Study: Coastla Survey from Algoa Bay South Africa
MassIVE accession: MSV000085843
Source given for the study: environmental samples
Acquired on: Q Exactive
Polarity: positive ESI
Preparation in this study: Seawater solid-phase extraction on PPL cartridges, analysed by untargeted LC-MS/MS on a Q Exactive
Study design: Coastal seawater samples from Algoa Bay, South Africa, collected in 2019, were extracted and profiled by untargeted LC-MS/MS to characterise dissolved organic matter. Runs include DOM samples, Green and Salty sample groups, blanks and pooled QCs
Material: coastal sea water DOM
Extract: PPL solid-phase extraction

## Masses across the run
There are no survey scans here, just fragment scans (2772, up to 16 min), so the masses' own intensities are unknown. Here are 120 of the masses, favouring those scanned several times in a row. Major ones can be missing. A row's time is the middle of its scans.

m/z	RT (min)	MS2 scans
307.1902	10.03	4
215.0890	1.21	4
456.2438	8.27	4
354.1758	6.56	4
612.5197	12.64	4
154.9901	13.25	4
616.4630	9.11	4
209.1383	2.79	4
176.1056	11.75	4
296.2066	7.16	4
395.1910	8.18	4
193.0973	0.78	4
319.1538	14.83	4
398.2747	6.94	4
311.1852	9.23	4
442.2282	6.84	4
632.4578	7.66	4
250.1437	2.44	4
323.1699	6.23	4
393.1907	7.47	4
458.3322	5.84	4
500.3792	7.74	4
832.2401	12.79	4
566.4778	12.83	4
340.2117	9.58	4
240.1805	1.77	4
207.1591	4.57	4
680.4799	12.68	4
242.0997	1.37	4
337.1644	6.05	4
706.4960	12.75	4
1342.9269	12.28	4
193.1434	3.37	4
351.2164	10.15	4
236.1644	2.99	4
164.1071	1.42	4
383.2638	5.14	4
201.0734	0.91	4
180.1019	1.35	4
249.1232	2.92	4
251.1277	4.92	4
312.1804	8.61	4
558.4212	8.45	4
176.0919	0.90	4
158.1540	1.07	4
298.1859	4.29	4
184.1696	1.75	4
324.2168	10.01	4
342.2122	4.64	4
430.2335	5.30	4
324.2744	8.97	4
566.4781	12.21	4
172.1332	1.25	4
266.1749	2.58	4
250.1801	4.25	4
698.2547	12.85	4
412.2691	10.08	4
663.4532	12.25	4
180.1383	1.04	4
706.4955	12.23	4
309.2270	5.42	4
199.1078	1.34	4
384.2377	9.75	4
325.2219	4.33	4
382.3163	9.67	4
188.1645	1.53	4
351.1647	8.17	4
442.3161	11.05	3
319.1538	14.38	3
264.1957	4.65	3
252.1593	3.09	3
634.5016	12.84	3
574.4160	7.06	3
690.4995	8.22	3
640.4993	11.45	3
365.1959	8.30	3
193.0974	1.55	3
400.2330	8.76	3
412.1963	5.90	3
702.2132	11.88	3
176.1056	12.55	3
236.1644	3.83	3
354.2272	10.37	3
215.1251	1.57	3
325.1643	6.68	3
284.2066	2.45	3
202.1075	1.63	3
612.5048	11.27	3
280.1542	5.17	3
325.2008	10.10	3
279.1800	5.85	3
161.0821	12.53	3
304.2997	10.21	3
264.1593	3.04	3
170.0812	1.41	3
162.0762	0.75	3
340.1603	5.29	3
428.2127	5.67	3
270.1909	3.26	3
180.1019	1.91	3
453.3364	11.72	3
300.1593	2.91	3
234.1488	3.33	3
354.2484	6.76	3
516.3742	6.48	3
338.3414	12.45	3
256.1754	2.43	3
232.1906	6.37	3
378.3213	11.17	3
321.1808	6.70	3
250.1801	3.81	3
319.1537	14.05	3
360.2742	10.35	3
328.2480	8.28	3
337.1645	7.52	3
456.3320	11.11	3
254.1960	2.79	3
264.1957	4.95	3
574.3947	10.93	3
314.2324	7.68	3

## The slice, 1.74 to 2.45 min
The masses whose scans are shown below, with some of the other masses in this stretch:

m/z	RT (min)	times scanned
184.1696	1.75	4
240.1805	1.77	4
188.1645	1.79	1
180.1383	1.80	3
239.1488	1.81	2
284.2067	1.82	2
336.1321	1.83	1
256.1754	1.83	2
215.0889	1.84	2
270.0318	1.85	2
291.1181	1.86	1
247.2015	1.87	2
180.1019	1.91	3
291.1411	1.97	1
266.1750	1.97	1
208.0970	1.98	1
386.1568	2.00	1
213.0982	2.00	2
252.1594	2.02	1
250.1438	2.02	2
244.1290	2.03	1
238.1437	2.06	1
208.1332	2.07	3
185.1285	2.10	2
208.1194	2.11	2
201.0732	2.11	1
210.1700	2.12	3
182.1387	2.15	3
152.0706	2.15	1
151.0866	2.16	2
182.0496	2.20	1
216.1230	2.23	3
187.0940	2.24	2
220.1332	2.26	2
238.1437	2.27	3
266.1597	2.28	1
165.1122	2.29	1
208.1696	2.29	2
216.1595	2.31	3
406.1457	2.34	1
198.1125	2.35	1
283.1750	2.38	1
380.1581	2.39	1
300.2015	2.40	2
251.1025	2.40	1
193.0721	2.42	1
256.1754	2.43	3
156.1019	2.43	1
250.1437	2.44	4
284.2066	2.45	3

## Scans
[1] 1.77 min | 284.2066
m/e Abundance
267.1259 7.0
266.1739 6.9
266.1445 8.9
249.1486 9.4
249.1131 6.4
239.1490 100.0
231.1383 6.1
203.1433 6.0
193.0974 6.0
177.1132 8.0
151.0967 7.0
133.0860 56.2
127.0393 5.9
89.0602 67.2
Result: Ion C12H30NO6+, likely [M+NH4]+ of C12H26O6; structure open. Likely class: Organooxygen compounds.
Candidates for C12H26O6 [M+NH4]+, with the chance of each: 3,6,9,12,15-Pentaoxaheptadecan-1-ol, CCOCCOCCOCCOCCOCCO (41%) | something else (59%)
Peak assignments: 239.1490: C10H23O6+ (loss of C2H7N) | 151.0967: C6H15O4+ | 127.0393: C6H7O3+ | 89.0602: C4H9O2+

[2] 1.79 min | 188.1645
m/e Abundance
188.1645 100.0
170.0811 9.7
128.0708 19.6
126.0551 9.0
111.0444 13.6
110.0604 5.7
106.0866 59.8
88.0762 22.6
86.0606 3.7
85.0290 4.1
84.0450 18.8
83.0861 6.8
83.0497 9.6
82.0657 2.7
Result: Ion C10H22NO2+, likely [M+H]+ of C10H21NO2; structure open.
Candidates for C10H21NO2 [M+H]+, with the chance of each: Cyclohexyldiethanolamine, OCCN(CCO)C1CCCCC1 (13%) | something else (87%)
Peak assignments: 188.1645: C10H22NO2+ precursor | 106.0866: C4H12NO2+ (loss of C6H10) | 88.0762: C4H10NO+ | 86.0606: C4H8NO+ | 85.0290: C4H5O2+ | 84.0450: C4H6NO+ | 83.0861: C6H11+ | 83.0497: C5H7O+ | 82.0657: C5H8N+

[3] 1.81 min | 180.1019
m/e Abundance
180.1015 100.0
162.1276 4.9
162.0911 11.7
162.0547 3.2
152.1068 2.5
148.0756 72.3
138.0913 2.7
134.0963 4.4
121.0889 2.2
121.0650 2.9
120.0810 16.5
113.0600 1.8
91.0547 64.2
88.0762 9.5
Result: Ion C10H14NO2+, likely [M+H]+ of C10H13NO2; structure open.
Peak assignments: 180.1015: C10H14NO2+ precursor | 162.0911: C10H12NO+ (loss of H2O) | 148.0756: C9H10NO+ (loss of CH4O) | 134.0963: C9H12N+ (loss of CH2O2) | 120.0810: C8H10N+ (loss of C2H4O2) | 91.0547: C7H7+ (loss of C3H7NO2) | 88.0762: C4H10NO+ (loss of C6H4O)

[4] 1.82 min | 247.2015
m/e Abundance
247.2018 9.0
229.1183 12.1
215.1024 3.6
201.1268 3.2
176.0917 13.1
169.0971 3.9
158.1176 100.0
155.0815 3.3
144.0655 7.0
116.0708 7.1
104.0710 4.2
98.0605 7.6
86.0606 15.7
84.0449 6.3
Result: Small ions: 158.1176 C8H16NO2+, 116.0708 C5H10NO2+, 86.0606 C4H8NO+. Formula candidates: C12H27N2O3+, score 0.29. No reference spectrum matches.

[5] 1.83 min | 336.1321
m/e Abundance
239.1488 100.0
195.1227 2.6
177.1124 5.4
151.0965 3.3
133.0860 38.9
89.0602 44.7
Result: [M+NH4]+ of C10H22O9S; best candidate, uncertain: O=S(=O)(O)OCCOCCOCCOCCOCCO.
Candidates for C10H22O9S [M+NH4]+, with the chance of each: O=S(=O)(O)OCCOCCOCCOCCOCCO (69%) | something else (31%)
Peak assignments: 239.1488: C10H23O6+ (loss of H3NO3S) | 177.1124: C8H17O4+ | 89.0602: C4H9O2+

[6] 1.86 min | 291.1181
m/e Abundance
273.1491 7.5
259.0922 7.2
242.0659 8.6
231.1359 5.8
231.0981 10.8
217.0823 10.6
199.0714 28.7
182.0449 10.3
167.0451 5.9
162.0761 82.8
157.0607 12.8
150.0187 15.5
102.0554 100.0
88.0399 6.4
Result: Ion C11H19N2O7+, likely [M+H]+ of C11H18N2O7; structure open. Likely class: Carboxylic acids and derivatives.
Peak assignments: 259.0922: C10H15N2O6+ (loss of CH4O) | 242.0659: C10H12NO6+ | 231.0981: C9H15N2O5+ (loss of C2H4O2) | 217.0823: C8H13N2O5+ (loss of C3H6O2) | 199.0714: C8H11N2O4+ (loss of C3H8O3) | 182.0449: C8H8NO4+ | 162.0761: C6H12NO4+ | 157.0607: C6H9N2O3+ | 150.0187: C7H4NO3+ | 102.0554: C4H8NO2+ | 88.0399: C3H6NO2+

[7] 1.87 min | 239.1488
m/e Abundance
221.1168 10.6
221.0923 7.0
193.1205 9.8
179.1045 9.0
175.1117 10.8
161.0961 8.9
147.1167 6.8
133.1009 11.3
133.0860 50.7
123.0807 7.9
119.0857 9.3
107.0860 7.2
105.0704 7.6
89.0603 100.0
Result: Small ions: 107.0860 C8H11+. Formula: undetermined. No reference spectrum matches.

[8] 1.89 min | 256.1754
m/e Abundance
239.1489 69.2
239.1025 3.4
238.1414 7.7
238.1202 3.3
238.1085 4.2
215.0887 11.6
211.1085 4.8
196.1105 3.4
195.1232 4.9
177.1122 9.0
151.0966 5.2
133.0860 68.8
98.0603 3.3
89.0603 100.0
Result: Likely pentaethylene glycol, OCCOCCOCCOCCOCCO (C10H22O6, [M+NH4]+). Likely class: Organooxygen compounds.
Candidates for C10H22O6 [M+NH4]+, with the chance of each: pentaethylene glycol, OCCOCCOCCOCCOCCO (89%) | something else (11%)
Peak assignments: 239.1489: C10H23O6+ (loss of NH3) | 195.1232: C8H19O5+ (piece *OCCOCCOCCOCCO) | 177.1122: C8H17O4+ (piece *CCOCCOCCOCCO) | 151.0966: C6H15O4+ (piece *OCCOCCOCCO) | 89.0603: C4H9O2+ (piece *CCOCCO)

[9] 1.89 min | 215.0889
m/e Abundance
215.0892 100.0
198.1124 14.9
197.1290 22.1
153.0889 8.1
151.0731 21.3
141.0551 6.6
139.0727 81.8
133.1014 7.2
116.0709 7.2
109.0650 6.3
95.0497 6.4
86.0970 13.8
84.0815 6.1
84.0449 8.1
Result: Precursor loses CH2O2 + H2O to 151.0731. Small ions: 141.0551 C7H9O3+. Formula: undetermined. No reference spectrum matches.

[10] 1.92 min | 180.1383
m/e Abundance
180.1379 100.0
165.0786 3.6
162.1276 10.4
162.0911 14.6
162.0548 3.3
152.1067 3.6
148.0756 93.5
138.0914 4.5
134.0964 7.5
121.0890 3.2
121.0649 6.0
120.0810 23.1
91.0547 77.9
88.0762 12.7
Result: The ion is C11H18NO+.
Peak assignments: 180.1379: C11H18NO+ precursor | 162.1276: C11H16N+ (loss of H2O) | 138.0914: C8H12NO+ (loss of C3H6) | 134.0964: C9H12N+ (loss of C2H6O) | 121.0649: C8H9O+ (loss of C3H9N) | 120.0810: C8H10N+ (loss of C3H8O) | 91.0547: C7H7+ (loss of C4H11NO) | 88.0762: C4H10NO+ (loss of C7H8)

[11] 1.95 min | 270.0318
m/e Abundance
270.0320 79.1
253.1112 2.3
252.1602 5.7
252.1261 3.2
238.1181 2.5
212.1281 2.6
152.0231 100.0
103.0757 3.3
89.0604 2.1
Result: Likely Emtricitabine, Nc1nc(=O)n(C2CSC(CO)O2)cc1F (C8H10FN3O3S, [M+Na]+).
Candidates for C8H10FN3O3S [M+Na]+, with the chance of each: Emtricitabine, Nc1nc(=O)n(C2CSC(CO)O2)cc1F (77%) | Nc1nc(=O)n(C2(CO)OCCS2)cc1F (6%) | something else (17%)
Peak assignments: 270.0320: C8H10FN3NaO3S+ precursor | 152.0231: C4H4FN3NaO+

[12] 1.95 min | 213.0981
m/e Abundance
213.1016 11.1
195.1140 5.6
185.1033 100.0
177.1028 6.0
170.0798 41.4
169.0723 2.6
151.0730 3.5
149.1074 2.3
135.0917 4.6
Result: [M+H]+ of C8H12N4O3; best candidate, uncertain: CN(C=O)c1c(N)n(C)c(=O)n(C)c1=O. Likely class: Diazines.
Candidates for C8H12N4O3 [M+H]+, with the chance of each: CN(C=O)c1c(N)n(C)c(=O)n(C)c1=O (52%) | something else (48%)
Peak assignments: 185.1033: C7H13N4O2+ (loss of CO) | 170.0798: C6H10N4O2+•

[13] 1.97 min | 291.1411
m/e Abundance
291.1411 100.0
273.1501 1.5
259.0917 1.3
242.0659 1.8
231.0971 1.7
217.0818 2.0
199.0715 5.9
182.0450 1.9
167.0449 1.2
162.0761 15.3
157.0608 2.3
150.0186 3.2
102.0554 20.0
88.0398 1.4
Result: The ion is C11H24NaO7+. Another ion of the same compound would help confirm this.

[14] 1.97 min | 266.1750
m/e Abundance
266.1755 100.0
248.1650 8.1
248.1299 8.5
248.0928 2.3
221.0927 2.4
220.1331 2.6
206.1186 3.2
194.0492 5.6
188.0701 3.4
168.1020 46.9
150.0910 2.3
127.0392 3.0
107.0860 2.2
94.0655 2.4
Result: Ion C15H24NO3+, likely [M+H]+ of C15H23NO3; structure open.
Peak assignments: 266.1755: C15H24NO3+ precursor | 248.1650: C15H22NO2+ (loss of H2O) | 220.1331: C13H18NO2+ (loss of C2H6O) | 206.1186: C12H16NO2+ (loss of C3H8O) | 168.1020: C9H14NO2+ (loss of C6H10O) | 150.0910: C9H12NO+ | 127.0392: C6H7O3+ | 107.0860: C8H11+ | 94.0655: C6H8N+

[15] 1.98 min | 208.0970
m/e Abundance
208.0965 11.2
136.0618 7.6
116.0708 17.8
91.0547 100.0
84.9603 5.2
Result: Ion C11H14NO3+, likely [M+H]+ of C11H13NO3; structure open.
Candidates for C11H13NO3 [M+H]+, with the chance of each: phenylacetylalanine, CC(NC(=O)Cc1ccccc1)C(=O)O (28%) | something else (72%)
Peak assignments: 208.0965: C11H14NO3+ precursor | 116.0708: C5H10NO2+ (loss of C6H4O) | 91.0547: C7H7+

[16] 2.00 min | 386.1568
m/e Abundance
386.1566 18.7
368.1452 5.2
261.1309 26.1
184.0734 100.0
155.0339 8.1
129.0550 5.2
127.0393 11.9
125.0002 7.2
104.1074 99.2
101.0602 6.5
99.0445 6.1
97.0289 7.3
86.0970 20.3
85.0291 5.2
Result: Tentatively the lipid LPC 6:1;O2 (C14H28NO9P, [M+H]+).
Peak assignments: 386.1566: C14H29NO9P+ precursor | 184.0734: C5H15NO4P+ | 155.0339: C7H7O4+ | 129.0550: C6H9O3+ | 127.0393: C6H7O3+ | 125.0002: C2H6O4P+ | 104.1074: C5H14NO+ | 101.0602: C5H9O2+ | 99.0445: C5H7O2+ | 97.0289: C5H5O2+ | 86.0970: C5H12N+ | 85.0291: C4H5O2+

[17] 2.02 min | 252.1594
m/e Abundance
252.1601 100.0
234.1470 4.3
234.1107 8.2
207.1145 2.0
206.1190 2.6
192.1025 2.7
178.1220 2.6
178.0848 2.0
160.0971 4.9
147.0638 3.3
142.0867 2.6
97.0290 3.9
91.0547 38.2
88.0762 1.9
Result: The ion is C14H22NO3+.
Peak assignments: 252.1601: C14H22NO3+ precursor | 192.1025: C11H14NO2+ (loss of C3H8O) | 178.1220: C11H16NO+ (loss of C3H6O2) | 160.0971: C7H14NO3+ (loss of C7H8) | 142.0867: C7H12NO2+ | 97.0290: C5H5O2+ | 91.0547: C7H7+ | 88.0762: C4H10NO+

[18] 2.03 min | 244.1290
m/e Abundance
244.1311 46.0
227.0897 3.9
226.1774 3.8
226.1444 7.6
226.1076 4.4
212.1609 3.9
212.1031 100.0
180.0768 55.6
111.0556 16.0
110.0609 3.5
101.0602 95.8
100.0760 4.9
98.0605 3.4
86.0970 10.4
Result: Ion C10H18N3O4+, likely [M+H]+ of C10H17N3O4; structure open.
Peak assignments: 244.1311: C10H18N3O4+ precursor | 212.1031: C9H14N3O3+ (loss of CH4O) | 180.0768: C8H10N3O2+ | 111.0556: C5H7N2O+ | 101.0602: C5H9O2+ | 100.0760: C5H10NO+ | 86.0970: C5H12N+

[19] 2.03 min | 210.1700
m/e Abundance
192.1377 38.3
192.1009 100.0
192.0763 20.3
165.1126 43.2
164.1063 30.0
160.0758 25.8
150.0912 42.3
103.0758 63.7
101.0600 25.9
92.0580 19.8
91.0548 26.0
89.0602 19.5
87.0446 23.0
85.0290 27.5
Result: The ion is C9H24NO4+. A better scan would help confirm this.

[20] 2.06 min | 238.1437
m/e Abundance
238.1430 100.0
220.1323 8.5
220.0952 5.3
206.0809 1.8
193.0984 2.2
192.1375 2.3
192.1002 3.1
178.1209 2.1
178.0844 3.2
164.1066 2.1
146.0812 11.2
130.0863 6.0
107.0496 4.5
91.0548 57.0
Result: The ion is C13H20NO3+.
Peak assignments: 238.1430: C13H20NO3+ precursor | 192.1375: C12H18NO+ (loss of CH2O2) | 146.0812: C6H12NO3+ (loss of C7H8) | 130.0863: C6H12NO2+ | 107.0496: C7H7O+ | 91.0548: C7H7+

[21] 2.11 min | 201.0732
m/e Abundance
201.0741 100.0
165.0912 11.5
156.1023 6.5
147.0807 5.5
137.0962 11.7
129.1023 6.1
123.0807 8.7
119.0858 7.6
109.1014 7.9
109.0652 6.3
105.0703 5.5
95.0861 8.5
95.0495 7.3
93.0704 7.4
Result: Formula: undetermined. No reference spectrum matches.

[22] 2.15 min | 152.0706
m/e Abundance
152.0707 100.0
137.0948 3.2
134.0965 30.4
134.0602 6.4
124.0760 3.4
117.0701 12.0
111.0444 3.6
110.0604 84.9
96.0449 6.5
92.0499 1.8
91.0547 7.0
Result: [M+H]+ of C8H9NO2; best candidate, uncertain: Acetaminophen, CC(=O)Nc1ccc(O)cc1.
Candidates for C8H9NO2 [M+H]+, with the chance of each: Acetaminophen, CC(=O)Nc1ccc(O)cc1 (69%) | something else (31%)
Peak assignments: 152.0707: C8H10NO2+ precursor | 134.0602: C8H8NO+ (loss of H2O) | 111.0444: C6H7O2+ (loss of C2H3N) | 110.0604: C6H8NO+ (loss of C2H2O) | 96.0449: C5H6NO+ (loss of C3H4O) | 91.0547: C7H7+ (loss of CH3NO2)

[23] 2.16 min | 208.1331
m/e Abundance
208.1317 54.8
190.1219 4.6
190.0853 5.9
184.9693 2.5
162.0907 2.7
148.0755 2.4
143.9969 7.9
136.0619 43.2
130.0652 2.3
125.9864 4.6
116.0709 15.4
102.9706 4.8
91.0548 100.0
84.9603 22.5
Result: Small ions: 116.0709 C5H10NO2+, 91.0548 C7H7+. Formula: undetermined. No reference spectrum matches.

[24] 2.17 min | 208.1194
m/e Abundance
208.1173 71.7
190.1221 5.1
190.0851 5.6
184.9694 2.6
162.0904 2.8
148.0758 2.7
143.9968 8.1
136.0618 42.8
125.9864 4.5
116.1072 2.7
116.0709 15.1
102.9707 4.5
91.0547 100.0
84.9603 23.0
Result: Small ions: 136.0618 C5H6N5+, 116.0709 C5H10NO2+. Formula candidates: C9H14N5O+, score 0.42. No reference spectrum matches.

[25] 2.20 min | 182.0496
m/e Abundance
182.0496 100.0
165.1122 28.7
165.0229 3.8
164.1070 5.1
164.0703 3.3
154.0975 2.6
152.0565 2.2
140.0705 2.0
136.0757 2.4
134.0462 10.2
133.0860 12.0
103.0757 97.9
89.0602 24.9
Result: Ion C6H8N5S+, likely [M+H]+ of C6H7N5S; structure open. Some main peaks are unassigned, so the spectrum may be mixed.

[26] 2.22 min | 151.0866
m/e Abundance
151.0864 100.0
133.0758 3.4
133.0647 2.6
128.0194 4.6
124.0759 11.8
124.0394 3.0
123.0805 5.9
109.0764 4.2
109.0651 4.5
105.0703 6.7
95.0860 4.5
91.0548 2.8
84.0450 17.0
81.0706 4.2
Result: The ion is C8H11N2O+.
Peak assignments: 151.0864: C8H11N2O+ precursor | 133.0758: C8H9N2+ (loss of H2O) | 124.0759: C7H10NO+ (loss of HCN) | 109.0764: C6H9N2+ (loss of C2H2O) | 109.0651: C7H9O+ (loss of CH2N2) | 95.0860: C7H11+ (loss of CN2O) | 91.0548: C7H7+ (loss of CH4N2O) | 84.0450: C4H6NO+ (loss of C4H5N) | 81.0706: C6H9+ (loss of C2H2N2O)

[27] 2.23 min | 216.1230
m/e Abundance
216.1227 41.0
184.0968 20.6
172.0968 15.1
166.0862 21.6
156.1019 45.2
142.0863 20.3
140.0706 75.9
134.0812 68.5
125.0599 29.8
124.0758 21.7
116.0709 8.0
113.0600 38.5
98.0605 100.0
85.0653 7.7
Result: The ion is C10H18NO4+.
Peak assignments: 216.1227: C10H18NO4+ precursor | 184.0968: C9H14NO3+ (loss of CH4O) | 172.0968: C8H14NO3+ (loss of C2H4O) | 166.0862: C9H12NO2+ | 156.1019: C8H14NO2+ (loss of C2H4O2) | 142.0863: C7H12NO2+ (loss of C3H6O2) | 140.0706: C7H10NO2+ (loss of C3H8O2) | 134.0812: C5H12NO3+ (loss of C5H6O) | 125.0599: C7H9O2+ (loss of C3H9NO2) | 124.0758: C7H10NO+ (loss of C3H8O3) | 116.0709: C5H10NO2+ | 113.0600: C6H9O2+ | 98.0605: C5H8NO+ | 85.0653: C5H9O+

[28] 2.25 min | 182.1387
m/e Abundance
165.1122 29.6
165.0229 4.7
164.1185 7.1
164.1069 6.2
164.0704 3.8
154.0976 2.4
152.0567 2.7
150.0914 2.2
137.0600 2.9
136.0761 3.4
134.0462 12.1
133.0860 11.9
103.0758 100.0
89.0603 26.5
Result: Likely Triethylene glycol monomethyl ether, COCCOCCOCCO (C7H16O4, [M+NH4]+). Likely class: Organooxygen compounds.
Candidates for C7H16O4 [M+NH4]+, with the chance of each: Triethylene glycol monomethyl ether, COCCOCCOCCO (79%) | something else (21%)
Peak assignments: 165.1122: C7H17O4+ (loss of NH3) | 103.0758: C5H11O2+ (piece *CCOCCOC) | 89.0603: C4H9O2+

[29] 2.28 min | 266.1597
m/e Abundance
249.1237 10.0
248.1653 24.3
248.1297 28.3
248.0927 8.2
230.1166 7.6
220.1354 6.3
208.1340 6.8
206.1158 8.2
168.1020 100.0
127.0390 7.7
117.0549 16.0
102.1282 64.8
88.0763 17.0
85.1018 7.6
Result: Best ion formula, uncertain: C11H24NO6+. This spectrum alone may not be enough to confirm it.
Peak assignments: 168.1020: C9H14NO2+ | 127.0390: C6H7O3+ | 117.0549: C5H9O3+ | 85.1018: C6H13+

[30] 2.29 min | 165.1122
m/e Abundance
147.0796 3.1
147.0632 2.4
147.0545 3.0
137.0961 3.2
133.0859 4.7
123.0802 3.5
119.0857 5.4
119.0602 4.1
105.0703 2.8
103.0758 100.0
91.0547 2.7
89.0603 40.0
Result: Likely Triethylene glycol monomethyl ether, COCCOCCOCCO (C7H16O4, [M+H]+).
Candidates for C7H16O4 [M+H]+, with the chance of each: Triethylene glycol monomethyl ether, COCCOCCOCCO (73%) | something else (27%)
Peak assignments: 103.0758: C5H11O2+ (piece *CCOCCOC) | 89.0603: C4H9O2+ (loss of C3H8O2)

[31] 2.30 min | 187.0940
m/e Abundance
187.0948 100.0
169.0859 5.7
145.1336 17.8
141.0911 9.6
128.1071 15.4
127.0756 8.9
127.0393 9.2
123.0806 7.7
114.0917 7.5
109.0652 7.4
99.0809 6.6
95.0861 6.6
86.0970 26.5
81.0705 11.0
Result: Elutes with scan 30, and the two masses fit one molecule, C7H16O4, as [M+H]+ there and [M+Na]+ here. From this scan alone: Small ions: 127.0393 C6H7O3+, 114.0917 C6H12NO+. Formula: undetermined. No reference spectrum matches.

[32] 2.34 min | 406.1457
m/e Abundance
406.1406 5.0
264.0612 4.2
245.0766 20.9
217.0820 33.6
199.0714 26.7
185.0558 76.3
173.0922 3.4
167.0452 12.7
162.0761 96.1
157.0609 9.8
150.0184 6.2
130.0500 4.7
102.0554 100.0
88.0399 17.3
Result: Ion C15H24N3O10+, likely [M+H]+ of C15H23N3O10; structure open. Likely class: Polypeptides.
Peak assignments: 245.0766: C9H13N2O6+ | 217.0820: C8H13N2O5+ | 199.0714: C8H11N2O4+ | 185.0558: C7H9N2O4+ | 167.0452: C7H7N2O3+ | 162.0761: C6H12NO4+ | 157.0609: C6H9N2O3+ | 150.0184: C7H4NO3+ | 130.0500: C5H8NO3+ | 102.0554: C4H8NO2+ | 88.0399: C3H6NO2+

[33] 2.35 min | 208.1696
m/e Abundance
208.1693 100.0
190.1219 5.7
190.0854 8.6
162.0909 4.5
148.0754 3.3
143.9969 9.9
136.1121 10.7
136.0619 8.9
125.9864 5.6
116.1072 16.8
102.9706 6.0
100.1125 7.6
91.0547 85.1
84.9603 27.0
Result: Best ion formula, uncertain: C13H22NO+. Likely class: Benzene and substituted derivatives.
Peak assignments: 208.1693: C13H22NO+ precursor | 136.1121: C9H14N+ (loss of C4H8O) | 116.1072: C6H14NO+ (loss of C7H8) | 100.1125: C6H14N+ | 91.0547: C7H7+

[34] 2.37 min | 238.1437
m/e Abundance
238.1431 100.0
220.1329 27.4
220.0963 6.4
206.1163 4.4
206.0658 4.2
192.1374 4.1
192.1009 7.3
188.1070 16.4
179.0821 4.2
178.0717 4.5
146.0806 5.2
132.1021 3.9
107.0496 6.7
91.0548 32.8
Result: Ion C13H20NO3+, likely [M+H]+ of C13H19NO3; structure open.
Peak assignments: 238.1431: C13H20NO3+ precursor | 220.1329: C13H18NO2+ (loss of H2O) | 188.1070: C12H14NO+ | 146.0806: C6H12NO3+ (loss of C7H8) | 132.1021: C6H14NO2+ | 107.0496: C7H7O+ | 91.0548: C7H7+

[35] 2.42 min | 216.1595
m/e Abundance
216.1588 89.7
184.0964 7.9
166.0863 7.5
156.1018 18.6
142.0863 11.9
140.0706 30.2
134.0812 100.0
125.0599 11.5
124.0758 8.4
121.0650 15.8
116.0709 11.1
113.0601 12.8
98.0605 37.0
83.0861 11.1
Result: Ion C11H22NO3+, likely [M+H]+ of C11H21NO3; structure open.
Peak assignments: 216.1588: C11H22NO3+ precursor | 156.1018: C8H14NO2+ (loss of C3H8O) | 142.0863: C7H12NO2+ (loss of C4H10O) | 134.0812: C5H12NO3+ (loss of C6H10) | 121.0650: C8H9O+ | 116.0709: C5H10NO2+ | 113.0601: C6H9O2+ | 98.0605: C5H8NO+ | 83.0861: C6H11+

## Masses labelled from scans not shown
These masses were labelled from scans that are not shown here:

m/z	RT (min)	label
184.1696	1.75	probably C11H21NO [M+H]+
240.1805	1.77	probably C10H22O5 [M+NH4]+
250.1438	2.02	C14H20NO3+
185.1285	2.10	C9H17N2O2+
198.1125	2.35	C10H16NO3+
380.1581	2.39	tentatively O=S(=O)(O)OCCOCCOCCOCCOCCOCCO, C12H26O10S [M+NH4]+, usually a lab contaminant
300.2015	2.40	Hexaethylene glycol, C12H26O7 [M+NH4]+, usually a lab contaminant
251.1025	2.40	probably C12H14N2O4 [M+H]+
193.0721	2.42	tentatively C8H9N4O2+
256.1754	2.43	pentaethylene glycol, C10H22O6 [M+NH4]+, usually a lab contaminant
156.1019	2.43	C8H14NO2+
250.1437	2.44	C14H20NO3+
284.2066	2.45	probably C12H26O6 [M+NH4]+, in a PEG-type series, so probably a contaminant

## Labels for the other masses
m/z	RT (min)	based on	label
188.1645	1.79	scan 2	probably C10H21NO2 [M+H]+
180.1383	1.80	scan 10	C11H18NO+
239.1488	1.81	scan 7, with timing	probably [M+H]+ of the molecule that gives 256.1754 (likely pentaethylene glycol), usually a lab contaminant
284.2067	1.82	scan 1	probably C12H26O6 [M+NH4]+
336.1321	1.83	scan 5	tentatively O=S(=O)(O)OCCOCCOCCOCCOCCO, C10H22O9S [M+NH4]+, usually a lab contaminant
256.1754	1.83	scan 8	likely pentaethylene glycol, C10H22O6 [M+NH4]+, usually a lab contaminant
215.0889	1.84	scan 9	unassigned
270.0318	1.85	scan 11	likely Emtricitabine, C8H10FN3O3S [M+Na]+
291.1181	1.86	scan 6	probably C11H18N2O7 [M+H]+
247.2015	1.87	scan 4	unassigned
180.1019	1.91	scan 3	probably C10H13NO2 [M+H]+
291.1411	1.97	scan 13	probably C11H24NaO7+
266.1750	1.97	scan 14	probably C15H23NO3 [M+H]+
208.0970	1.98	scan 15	probably C11H13NO3 [M+H]+
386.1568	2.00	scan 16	tentatively LPC 6:1;O2, C14H28NO9P [M+H]+
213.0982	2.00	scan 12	tentatively CN(C=O)c1c(N)n(C)c(=O)n(C)c1=O, C8H12N4O3 [M+H]+
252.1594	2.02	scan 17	C14H22NO3+
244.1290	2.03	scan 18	probably C10H17N3O4 [M+H]+
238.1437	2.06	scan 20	C13H20NO3+
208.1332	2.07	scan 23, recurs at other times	unassigned (perhaps background, or a peak's tail)
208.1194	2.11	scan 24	unassigned
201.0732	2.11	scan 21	unassigned
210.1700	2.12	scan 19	probably C9H24NO4+
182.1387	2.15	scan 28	likely Triethylene glycol monomethyl ether, C7H16O4 [M+NH4]+, usually a lab contaminant
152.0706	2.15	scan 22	tentatively Acetaminophen, C8H9NO2 [M+H]+
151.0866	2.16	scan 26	C8H11N2O+
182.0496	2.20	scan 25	probably C6H7N5S [M+H]+ (the spectrum may be mixed)
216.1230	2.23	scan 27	C10H18NO4+
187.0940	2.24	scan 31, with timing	probably [M+Na]+ of the molecule that gives 165.1122 (likely Triethylene glycol monomethyl ether), usually a lab contaminant
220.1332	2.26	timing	probably [M+H-H2O]+ of the molecule that gives 238.1437 (C13H19NO3)
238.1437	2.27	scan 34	probably C13H19NO3 [M+H]+
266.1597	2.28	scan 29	tentatively C11H24NO6+
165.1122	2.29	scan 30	likely Triethylene glycol monomethyl ether, C7H16O4 [M+H]+, usually a lab contaminant
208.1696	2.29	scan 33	tentatively C13H22NO+
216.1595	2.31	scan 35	probably C11H21NO3 [M+H]+
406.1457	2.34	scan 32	probably C15H23N3O10 [M+H]+
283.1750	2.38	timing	probably [M+H]+ of the molecule that gives 300.2015 (Hexaethylene glycol), usually a lab contaminant

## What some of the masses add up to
- At 1.83 min, 2 masses probably come from one molecule, likely pentaethylene glycol (C10H22O6), usually a lab contaminant: 256.1754 [M+NH4]+ and 239.1488 [M+H]+.
- At 2.27 min, 2 masses probably come from one molecule, C13H19NO3: 238.1437 [M+H]+ and 220.1332 [M+H-H2O]+.
- At 2.29 min, 2 masses probably come from one molecule, likely Triethylene glycol monomethyl ether (C7H16O4), usually a lab contaminant: 165.1122 [M+H]+ and 187.0940 [M+Na]+.
- At 2.40 min, 2 masses probably come from one molecule, Hexaethylene glycol (C12H26O7), usually a lab contaminant: 300.2015 [M+NH4]+ and 283.1750 [M+H]+.